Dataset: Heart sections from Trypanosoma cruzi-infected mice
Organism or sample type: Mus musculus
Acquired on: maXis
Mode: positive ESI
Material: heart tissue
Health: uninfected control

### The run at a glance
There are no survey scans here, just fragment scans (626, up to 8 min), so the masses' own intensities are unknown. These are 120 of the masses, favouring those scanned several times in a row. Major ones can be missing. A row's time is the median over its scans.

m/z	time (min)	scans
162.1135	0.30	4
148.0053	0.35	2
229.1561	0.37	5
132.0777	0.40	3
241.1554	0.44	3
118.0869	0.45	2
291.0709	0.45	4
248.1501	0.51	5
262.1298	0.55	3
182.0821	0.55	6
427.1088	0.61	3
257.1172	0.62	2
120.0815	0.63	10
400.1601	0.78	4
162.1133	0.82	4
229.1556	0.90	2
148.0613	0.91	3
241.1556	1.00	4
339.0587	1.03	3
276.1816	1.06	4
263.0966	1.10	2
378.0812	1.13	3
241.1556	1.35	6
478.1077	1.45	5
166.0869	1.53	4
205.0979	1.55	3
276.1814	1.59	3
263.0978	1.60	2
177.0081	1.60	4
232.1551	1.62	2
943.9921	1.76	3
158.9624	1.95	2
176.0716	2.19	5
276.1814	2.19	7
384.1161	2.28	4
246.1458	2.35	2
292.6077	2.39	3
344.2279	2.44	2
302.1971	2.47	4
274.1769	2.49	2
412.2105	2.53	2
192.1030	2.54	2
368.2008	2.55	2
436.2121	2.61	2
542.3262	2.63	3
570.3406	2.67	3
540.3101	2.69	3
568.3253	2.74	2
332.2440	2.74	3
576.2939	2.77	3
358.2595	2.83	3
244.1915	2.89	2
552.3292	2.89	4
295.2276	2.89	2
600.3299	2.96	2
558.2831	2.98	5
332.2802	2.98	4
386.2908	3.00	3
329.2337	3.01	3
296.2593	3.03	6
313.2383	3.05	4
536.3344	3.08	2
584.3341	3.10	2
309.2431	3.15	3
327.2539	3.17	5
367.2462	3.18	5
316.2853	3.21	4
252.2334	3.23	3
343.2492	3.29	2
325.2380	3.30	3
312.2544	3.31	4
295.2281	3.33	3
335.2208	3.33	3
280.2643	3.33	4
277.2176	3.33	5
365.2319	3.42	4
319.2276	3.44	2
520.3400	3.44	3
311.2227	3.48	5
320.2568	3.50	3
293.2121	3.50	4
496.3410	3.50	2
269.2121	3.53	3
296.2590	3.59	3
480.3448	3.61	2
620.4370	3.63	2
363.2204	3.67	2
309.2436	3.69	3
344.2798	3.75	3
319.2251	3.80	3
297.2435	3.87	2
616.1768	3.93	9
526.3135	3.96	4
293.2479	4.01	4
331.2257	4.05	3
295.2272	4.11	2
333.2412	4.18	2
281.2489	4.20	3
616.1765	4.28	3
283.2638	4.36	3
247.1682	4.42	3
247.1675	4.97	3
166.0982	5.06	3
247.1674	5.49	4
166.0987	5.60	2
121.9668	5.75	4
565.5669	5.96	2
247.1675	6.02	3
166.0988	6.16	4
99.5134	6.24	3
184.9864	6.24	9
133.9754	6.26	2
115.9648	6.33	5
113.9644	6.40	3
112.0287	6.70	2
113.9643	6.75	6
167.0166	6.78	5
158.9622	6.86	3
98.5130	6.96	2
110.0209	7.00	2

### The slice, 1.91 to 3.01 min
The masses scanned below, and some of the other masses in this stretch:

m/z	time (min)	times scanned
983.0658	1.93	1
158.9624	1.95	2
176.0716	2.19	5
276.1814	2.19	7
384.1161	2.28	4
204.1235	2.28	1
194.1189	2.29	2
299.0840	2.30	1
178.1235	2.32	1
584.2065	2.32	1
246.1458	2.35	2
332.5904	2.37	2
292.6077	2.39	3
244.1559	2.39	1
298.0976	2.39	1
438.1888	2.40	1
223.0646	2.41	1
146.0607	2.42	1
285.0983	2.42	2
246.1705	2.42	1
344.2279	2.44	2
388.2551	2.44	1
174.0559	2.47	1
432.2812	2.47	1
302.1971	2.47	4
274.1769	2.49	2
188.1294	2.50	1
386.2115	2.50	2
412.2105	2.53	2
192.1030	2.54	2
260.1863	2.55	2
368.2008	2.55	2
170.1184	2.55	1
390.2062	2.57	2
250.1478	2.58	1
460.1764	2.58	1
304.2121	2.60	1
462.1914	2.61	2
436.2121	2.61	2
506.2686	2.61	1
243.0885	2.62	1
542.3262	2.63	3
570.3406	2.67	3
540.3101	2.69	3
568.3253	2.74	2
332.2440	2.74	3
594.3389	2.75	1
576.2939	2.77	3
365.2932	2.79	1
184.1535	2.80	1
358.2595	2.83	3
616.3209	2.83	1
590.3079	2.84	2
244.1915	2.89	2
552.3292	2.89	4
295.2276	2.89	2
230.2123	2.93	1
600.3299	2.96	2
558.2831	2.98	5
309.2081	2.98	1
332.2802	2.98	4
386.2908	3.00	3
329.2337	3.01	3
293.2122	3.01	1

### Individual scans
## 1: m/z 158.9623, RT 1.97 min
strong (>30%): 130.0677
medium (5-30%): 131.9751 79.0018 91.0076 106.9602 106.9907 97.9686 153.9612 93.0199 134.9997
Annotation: Reads as salt cluster ion. A better scan would help confirm this.

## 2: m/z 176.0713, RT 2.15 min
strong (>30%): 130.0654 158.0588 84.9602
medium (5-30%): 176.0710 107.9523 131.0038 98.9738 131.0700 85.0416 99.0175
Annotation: Ion C10H10NO2+, likely [M+H]+ of C10H9NO2; structure open.

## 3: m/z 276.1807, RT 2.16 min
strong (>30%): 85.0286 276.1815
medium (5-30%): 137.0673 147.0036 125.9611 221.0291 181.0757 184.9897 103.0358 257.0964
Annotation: The ion is C13H26NO5+. A better scan would help confirm this.
Annotated peaks: m/z 85.0286 C4H5O2+ | m/z 276.1815 C13H26NO5+ precursor

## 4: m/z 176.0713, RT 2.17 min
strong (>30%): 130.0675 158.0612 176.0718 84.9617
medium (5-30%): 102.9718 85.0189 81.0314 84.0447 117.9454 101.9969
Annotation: Ion C10H10NO2+, likely [M+H]+ of C10H9NO2; structure open.

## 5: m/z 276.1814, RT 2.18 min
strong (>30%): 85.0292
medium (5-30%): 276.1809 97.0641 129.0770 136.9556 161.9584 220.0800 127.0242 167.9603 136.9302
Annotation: The ion is C13H26NO5+. A better scan would help confirm this.
Annotated peaks: m/z 85.0292 C4H5O2+ | m/z 97.0641 C6H9O+ | m/z 276.1809 C13H26NO5+ precursor

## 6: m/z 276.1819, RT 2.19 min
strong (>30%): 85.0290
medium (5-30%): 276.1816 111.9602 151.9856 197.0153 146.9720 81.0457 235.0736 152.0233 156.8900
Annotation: The ion is C13H26NO5+. A better scan would help confirm this.
Annotated peaks: m/z 85.0290 C4H5O2+ | m/z 276.1816 C13H26NO5+ precursor

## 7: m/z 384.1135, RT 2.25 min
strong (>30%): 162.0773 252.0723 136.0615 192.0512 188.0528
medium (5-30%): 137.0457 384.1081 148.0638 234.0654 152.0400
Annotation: Tentatively S-N6-succinyladenosine, O=C(O)CC(Nc1ncnc2c1ncn2C1OC(CO)C(O)C1O)C(=O)O (C14H17N5O8, [M+H]+).
Possible structures for C14H17N5O8 [M+H]+ (probability): S-N6-succinyladenosine, O=C(O)CC(Nc1ncnc2c1ncn2C1OC(CO)C(O)C1O)C(=O)O: 60% | none of these: 40%

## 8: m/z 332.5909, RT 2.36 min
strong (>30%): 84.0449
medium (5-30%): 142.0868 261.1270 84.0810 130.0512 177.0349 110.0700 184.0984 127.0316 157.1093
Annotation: By mass alone: 84.0810 C5H10N+. Often a marker: 84.0810 (lysine or pipecolate immonium); isomers are possible.

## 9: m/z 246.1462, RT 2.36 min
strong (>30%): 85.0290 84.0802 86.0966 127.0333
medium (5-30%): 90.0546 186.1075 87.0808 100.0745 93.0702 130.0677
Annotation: By mass alone: 90.0546 C3H8NO2+, 86.0966 C5H12N+, 84.0802 C5H10N+. Often a marker: 86.0966 (leucine or isoleucine immonium), 84.0802 (lysine or pipecolate immonium); isomers are possible.

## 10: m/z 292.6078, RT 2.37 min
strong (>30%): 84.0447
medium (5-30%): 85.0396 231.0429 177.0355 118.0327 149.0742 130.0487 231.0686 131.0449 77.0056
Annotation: By mass alone: 85.0396 C3H5N2O+.

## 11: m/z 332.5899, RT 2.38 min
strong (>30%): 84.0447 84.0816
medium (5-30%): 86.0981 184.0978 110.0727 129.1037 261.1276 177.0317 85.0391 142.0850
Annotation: By mass alone: 86.0981 C5H12N+, 85.0391 C3H5N2O+, 84.0816 C5H10N+. Often a marker: 84.0816 (lysine or pipecolate immonium); isomers are possible.

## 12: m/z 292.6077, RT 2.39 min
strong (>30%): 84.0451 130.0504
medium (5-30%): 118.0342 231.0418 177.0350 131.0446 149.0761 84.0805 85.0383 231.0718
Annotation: By mass alone: 84.0805 C5H10N+, 84.0451 C4H6NO+. Often a marker: 84.0805 (lysine or pipecolate immonium), 84.0451 (glutamate or glutamine fragment); isomers are possible.

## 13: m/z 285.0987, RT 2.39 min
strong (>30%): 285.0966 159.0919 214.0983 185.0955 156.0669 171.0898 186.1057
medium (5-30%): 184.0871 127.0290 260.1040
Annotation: Candidate ion formulas, none certain: C14H13N4O3+, score 0.46.

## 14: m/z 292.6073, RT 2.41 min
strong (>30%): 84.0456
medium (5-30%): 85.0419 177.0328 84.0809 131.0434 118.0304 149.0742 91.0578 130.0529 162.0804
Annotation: By mass alone: 84.0809 C5H10N+, 84.0456 C4H6NO+. Often a marker: 84.0809 (lysine or pipecolate immonium), 84.0456 (glutamate or glutamine fragment); isomers are possible.

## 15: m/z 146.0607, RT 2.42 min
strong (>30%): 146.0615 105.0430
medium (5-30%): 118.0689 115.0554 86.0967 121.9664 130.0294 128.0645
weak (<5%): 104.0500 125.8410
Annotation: Ion formula probably C9H8NO+.

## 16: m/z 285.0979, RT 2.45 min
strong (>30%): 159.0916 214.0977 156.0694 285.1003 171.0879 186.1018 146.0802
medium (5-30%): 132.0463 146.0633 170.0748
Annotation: Candidate ion formulas, none certain: C14H13N4O3+, score 0.40.

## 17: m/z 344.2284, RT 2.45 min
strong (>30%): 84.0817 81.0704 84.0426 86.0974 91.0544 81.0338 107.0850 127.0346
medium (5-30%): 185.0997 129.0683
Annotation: Ion formula probably C14H34NO8+. A better scan would help confirm this.
Annotated peaks: m/z 81.0338 C5H5O+ | m/z 81.0704 C6H9+ | m/z 91.0544 C7H7+ | m/z 107.0850 C8H11+

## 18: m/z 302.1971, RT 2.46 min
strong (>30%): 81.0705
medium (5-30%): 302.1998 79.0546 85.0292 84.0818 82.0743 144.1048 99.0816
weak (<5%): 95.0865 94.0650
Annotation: The ion is C15H28NO5+. A better scan would help confirm this.
Annotated peaks: m/z 79.0546 C6H7+ | m/z 81.0705 C6H9+ | m/z 84.0818 C5H10N+ | m/z 85.0292 C4H5O2+ | m/z 94.0650 C6H8N+ | m/z 95.0865 C7H11+ | m/z 99.0816 C6H11O+ | m/z 302.1998 C15H28NO5+ precursor

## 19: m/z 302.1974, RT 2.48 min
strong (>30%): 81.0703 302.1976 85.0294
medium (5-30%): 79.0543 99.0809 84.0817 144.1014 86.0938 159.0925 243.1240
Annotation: Ion C15H28NO5+, likely [M+H]+ of C15H27NO5; structure open. A better scan would help confirm this.
Annotated peaks: m/z 79.0543 C6H7+ | m/z 81.0703 C6H9+ | m/z 84.0817 C5H10N+ | m/z 85.0294 C4H5O2+ | m/z 99.0809 C6H11O+ | m/z 144.1014 C7H14NO2+ | m/z 243.1240 C12H19O5+ loss of C3H9N | m/z 302.1976 C15H28NO5+ precursor

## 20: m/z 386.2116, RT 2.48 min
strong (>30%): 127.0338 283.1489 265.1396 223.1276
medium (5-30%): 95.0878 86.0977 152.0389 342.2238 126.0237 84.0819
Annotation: Candidate ion formulas, none certain: C18H32N3O4S+, score 0.14. Mass differences fit CO2 to 342.2238. By mass alone: 86.0977 C5H12N+, 84.0819 C5H10N+. Often a marker: 86.0977 (leucine or isoleucine immonium); isomers are possible.

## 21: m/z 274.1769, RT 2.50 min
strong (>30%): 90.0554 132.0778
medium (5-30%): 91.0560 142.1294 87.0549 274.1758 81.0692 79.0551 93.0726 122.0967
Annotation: Ion formula probably C12H24N3O4+. A better scan would help confirm this.
Annotated peaks: m/z 79.0551 C6H7+ | m/z 81.0692 C6H9+ | m/z 87.0549 C3H7N2O+ | m/z 90.0554 C3H8NO2+ | m/z 122.0967 C8H12N+ | m/z 132.0778 C4H10N3O2+ | m/z 274.1758 C12H24N3O4+ precursor

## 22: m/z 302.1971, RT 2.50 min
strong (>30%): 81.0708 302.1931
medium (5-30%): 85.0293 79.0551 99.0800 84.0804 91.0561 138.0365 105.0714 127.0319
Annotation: Ion C15H28NO5+, likely [M+H]+ of C15H27NO5; structure open. A better scan would help confirm this.
Annotated peaks: m/z 79.0551 C6H7+ | m/z 81.0708 C6H9+ | m/z 84.0804 C5H10N+ | m/z 85.0293 C4H5O2+ | m/z 91.0561 C7H7+ | m/z 99.0800 C6H11O+ | m/z 105.0714 C8H9+

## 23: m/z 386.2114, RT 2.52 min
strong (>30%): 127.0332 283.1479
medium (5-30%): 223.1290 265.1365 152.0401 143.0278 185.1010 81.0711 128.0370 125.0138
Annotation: Candidate ion formulas, none certain: C18H32N3O4S+, score 0.16. By mass alone: 81.0711 C6H9+.

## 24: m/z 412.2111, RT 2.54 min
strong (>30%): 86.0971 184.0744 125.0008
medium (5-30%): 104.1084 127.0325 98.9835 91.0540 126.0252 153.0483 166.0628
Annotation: A weak lead: LPC 9:1;O, C17H34NO8P, [M+H]+.
Annotated peaks: m/z 86.0971 C5H12N+ | m/z 91.0540 C7H7+ | m/z 98.9835 H4O4P+ | m/z 104.1084 C5H14NO+ | m/z 125.0008 C2H6O4P+ | m/z 166.0628 C5H13NO3P+ | m/z 184.0744 C5H15NO4P+

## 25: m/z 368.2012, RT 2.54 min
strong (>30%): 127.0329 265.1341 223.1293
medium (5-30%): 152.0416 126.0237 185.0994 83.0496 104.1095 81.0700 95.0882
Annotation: Not annotated.

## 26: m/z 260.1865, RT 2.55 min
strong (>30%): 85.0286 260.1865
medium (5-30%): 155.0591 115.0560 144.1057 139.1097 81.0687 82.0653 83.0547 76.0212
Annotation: Ion formula probably C13H26NO4+. A better scan would help confirm this.

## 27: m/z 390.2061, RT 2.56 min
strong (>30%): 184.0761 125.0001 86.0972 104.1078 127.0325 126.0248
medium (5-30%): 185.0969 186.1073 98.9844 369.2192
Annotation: Candidate ion formulas, none certain: C17H32N3O5S+, score 0.13. By mass alone: 104.1078 C5H14NO+, 86.0972 C5H12N+. Often a marker: 104.1078 (choline); isomers are possible.

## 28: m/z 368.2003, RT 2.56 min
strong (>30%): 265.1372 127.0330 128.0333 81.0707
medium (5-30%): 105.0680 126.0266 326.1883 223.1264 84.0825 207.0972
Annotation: By mass alone: 84.0825 C5H10N+, 81.0707 C6H9+. Often a marker: 84.0825 (lysine or pipecolate immonium); isomers are possible.

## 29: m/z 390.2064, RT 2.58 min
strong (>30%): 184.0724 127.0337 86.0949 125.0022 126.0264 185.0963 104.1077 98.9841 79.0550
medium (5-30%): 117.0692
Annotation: By mass alone: 104.1077 C5H14NO+, 79.0550 C6H7+. Often a marker: 104.1077 (choline); isomers are possible.

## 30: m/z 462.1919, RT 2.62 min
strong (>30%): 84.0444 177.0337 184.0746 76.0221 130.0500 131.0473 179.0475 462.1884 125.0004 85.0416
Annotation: By mass alone: 85.0416 C3H5N2O+.

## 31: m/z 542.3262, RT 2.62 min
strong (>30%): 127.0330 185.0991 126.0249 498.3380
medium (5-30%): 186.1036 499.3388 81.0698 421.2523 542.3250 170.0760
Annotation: Mass differences fit CO2 to 498.3380.

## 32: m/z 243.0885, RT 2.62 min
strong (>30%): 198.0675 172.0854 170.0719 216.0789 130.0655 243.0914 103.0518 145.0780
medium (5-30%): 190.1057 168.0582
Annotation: Likely lumichrome, Cc1cc2nc3[nH]c(=O)[nH]c(=O)c3nc2cc1C (C12H10N4O2, [M+H]+).
Annotated peaks: m/z 130.0655 C9H8N+ | m/z 145.0780 C9H9N2+ loss of C3H2N2O2 | m/z 170.0719 C10H8N3+ loss of C2H3NO2 | m/z 198.0675 C11H8N3O+ loss of CH3NO | m/z 216.0789 C11H10N3O2+ loss of HCN | m/z 243.0914 C12H11N4O2+ precursor
Possible structures for C12H10N4O2 [M+H]+ (probability): lumichrome, Cc1cc2nc3[nH]c(=O)[nH]c(=O)c3nc2cc1C: 84% | none of these: 16%

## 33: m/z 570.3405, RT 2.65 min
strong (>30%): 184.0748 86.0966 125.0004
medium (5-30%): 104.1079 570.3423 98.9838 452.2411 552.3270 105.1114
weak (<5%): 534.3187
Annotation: Candidate ion formulas, none certain: C31H49NNaO7+, score 0.29. By mass alone: 104.1079 C5H14NO+, 86.0966 C5H12N+. Often a marker: 104.1079 (choline); isomers are possible.

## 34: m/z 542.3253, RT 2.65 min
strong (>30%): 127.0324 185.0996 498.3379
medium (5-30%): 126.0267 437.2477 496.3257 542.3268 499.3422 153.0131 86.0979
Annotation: Mass differences fit CO2 to 498.3379, CH2O2 to 496.3257. By mass alone: 86.0979 C5H12N+.

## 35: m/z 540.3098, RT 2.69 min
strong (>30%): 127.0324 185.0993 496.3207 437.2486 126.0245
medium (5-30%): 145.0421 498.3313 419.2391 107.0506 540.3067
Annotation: Mass differences fit CO2 to 496.3207.

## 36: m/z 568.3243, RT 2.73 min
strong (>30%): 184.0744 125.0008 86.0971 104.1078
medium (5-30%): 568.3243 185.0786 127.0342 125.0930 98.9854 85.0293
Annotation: A weak lead: PC 18:1;O2, C26H50NO10P, [M+H]+.
Annotated peaks: m/z 85.0293 C4H5O2+ | m/z 86.0971 C5H12N+ | m/z 98.9854 H4O4P+ | m/z 104.1078 C5H14NO+ | m/z 125.0008 C2H6O4P+ | m/z 184.0744 C5H15NO4P+ | m/z 568.3243 C26H51NO10P+ precursor

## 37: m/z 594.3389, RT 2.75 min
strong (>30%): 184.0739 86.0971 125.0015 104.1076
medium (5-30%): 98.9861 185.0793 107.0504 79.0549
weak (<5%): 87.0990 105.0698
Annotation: Ion formula probably C28H53NO10P+. A better scan would help confirm this.
Annotated peaks: m/z 79.0549 C6H7+ | m/z 86.0971 C5H12N+ | m/z 98.9861 H4O4P+ | m/z 104.1076 C5H14NO+ | m/z 105.0698 C8H9+ | m/z 107.0504 C7H7O+ | m/z 125.0015 C2H6O4P+ | m/z 184.0739 C5H15NO4P+

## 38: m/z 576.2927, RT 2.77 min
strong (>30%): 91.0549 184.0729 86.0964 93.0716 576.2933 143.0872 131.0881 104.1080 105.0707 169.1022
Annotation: By mass alone: 143.0872 C11H11+, 105.0707 C8H9+, 104.1080 C5H14NO+, 93.0716 C7H9+, 91.0549 C7H7+, 86.0964 C5H12N+. Often a marker: 104.1080 (choline), 91.0549 (benzyl or tropylium); isomers are possible.

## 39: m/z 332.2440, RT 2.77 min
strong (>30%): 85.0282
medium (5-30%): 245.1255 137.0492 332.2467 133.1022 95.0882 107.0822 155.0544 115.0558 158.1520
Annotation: Ion formula probably C17H34NO5+. A better scan would help confirm this.
Annotated peaks: m/z 85.0282 C4H5O2+ | m/z 115.0558 C9H7+ | m/z 133.1022 C10H13+ | m/z 332.2467 C17H34NO5+ precursor

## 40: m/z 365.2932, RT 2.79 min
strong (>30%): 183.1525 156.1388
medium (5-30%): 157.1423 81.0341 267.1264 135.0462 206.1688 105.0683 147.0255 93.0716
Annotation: Ion formula probably C20H37N4O2+. A better scan would help confirm this. Much of the strong signal is not assigned to this ion.

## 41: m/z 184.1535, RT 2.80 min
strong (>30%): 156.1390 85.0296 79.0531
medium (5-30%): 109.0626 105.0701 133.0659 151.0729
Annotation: Reads as inorganic or metal-containing ion. A better scan would help confirm this.

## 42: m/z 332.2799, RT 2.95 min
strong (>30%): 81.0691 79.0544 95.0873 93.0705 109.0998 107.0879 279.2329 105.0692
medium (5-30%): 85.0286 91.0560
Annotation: Ion formula probably C18H38NO4+.
Annotated peaks: m/z 79.0544 C6H7+ | m/z 81.0691 C6H9+ | m/z 85.0286 C4H5O2+ | m/z 91.0560 C7H7+ | m/z 93.0705 C7H9+ | m/z 95.0873 C7H11+ | m/z 105.0692 C8H9+ | m/z 279.2329 C18H31O2+ loss of 2 H2O + NH3

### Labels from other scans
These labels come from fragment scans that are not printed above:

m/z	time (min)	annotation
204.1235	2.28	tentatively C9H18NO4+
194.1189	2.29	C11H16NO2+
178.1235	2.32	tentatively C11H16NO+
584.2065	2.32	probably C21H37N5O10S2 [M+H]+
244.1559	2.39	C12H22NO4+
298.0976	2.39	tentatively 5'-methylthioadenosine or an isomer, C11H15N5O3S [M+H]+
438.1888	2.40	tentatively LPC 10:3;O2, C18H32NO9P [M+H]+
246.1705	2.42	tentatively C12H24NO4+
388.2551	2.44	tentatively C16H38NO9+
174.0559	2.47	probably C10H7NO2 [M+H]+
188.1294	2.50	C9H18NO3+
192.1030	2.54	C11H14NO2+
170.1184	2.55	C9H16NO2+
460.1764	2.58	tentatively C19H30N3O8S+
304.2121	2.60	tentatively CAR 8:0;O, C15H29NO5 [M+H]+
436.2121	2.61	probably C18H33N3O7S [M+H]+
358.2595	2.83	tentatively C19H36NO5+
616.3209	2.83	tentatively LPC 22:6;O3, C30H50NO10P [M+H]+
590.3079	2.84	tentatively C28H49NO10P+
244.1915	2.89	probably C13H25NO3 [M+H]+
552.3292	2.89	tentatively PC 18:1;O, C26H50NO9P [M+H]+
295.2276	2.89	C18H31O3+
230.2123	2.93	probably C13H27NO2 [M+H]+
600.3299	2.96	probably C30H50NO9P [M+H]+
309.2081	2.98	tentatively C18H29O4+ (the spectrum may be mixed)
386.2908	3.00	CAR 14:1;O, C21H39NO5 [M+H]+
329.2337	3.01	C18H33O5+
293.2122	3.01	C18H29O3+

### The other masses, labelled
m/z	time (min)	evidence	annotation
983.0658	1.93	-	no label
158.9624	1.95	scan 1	probably a salt cluster ion
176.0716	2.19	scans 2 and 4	probably C10H9NO2 [M+H]+
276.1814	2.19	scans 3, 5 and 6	probably C13H26NO5+
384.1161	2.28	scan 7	tentatively S-N6-succinyladenosine, C14H17N5O8 [M+H]+
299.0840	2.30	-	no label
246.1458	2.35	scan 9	no label
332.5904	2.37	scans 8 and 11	no label
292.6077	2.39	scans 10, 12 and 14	no label
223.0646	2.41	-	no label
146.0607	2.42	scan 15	tentatively C9H8NO+
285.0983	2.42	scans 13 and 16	no label
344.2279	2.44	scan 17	tentatively C14H34NO8+
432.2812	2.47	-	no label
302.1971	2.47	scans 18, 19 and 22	probably C15H27NO5 [M+H]+
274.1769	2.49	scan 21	tentatively C12H24N3O4+
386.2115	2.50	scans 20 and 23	no label
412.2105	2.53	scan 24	tentatively LPC 9:1;O, C17H34NO8P [M+H]+
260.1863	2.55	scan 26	tentatively C13H26NO4+
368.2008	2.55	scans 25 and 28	no label
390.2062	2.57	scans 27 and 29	no label
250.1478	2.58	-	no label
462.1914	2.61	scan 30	no label
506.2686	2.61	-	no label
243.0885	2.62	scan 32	likely lumichrome, C12H10N4O2 [M+H]+
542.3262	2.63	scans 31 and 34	no label
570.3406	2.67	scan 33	no label
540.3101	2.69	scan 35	no label
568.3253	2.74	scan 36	tentatively PC 18:1;O2, C26H50NO10P [M+H]+
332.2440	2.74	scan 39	tentatively C17H34NO5+
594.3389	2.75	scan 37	tentatively C28H53NO10P+
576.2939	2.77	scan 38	no label
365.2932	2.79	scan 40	tentatively C20H37N4O2+ (the spectrum may be mixed)
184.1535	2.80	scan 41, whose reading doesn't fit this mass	no label
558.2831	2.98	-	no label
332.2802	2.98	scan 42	tentatively C18H38NO4+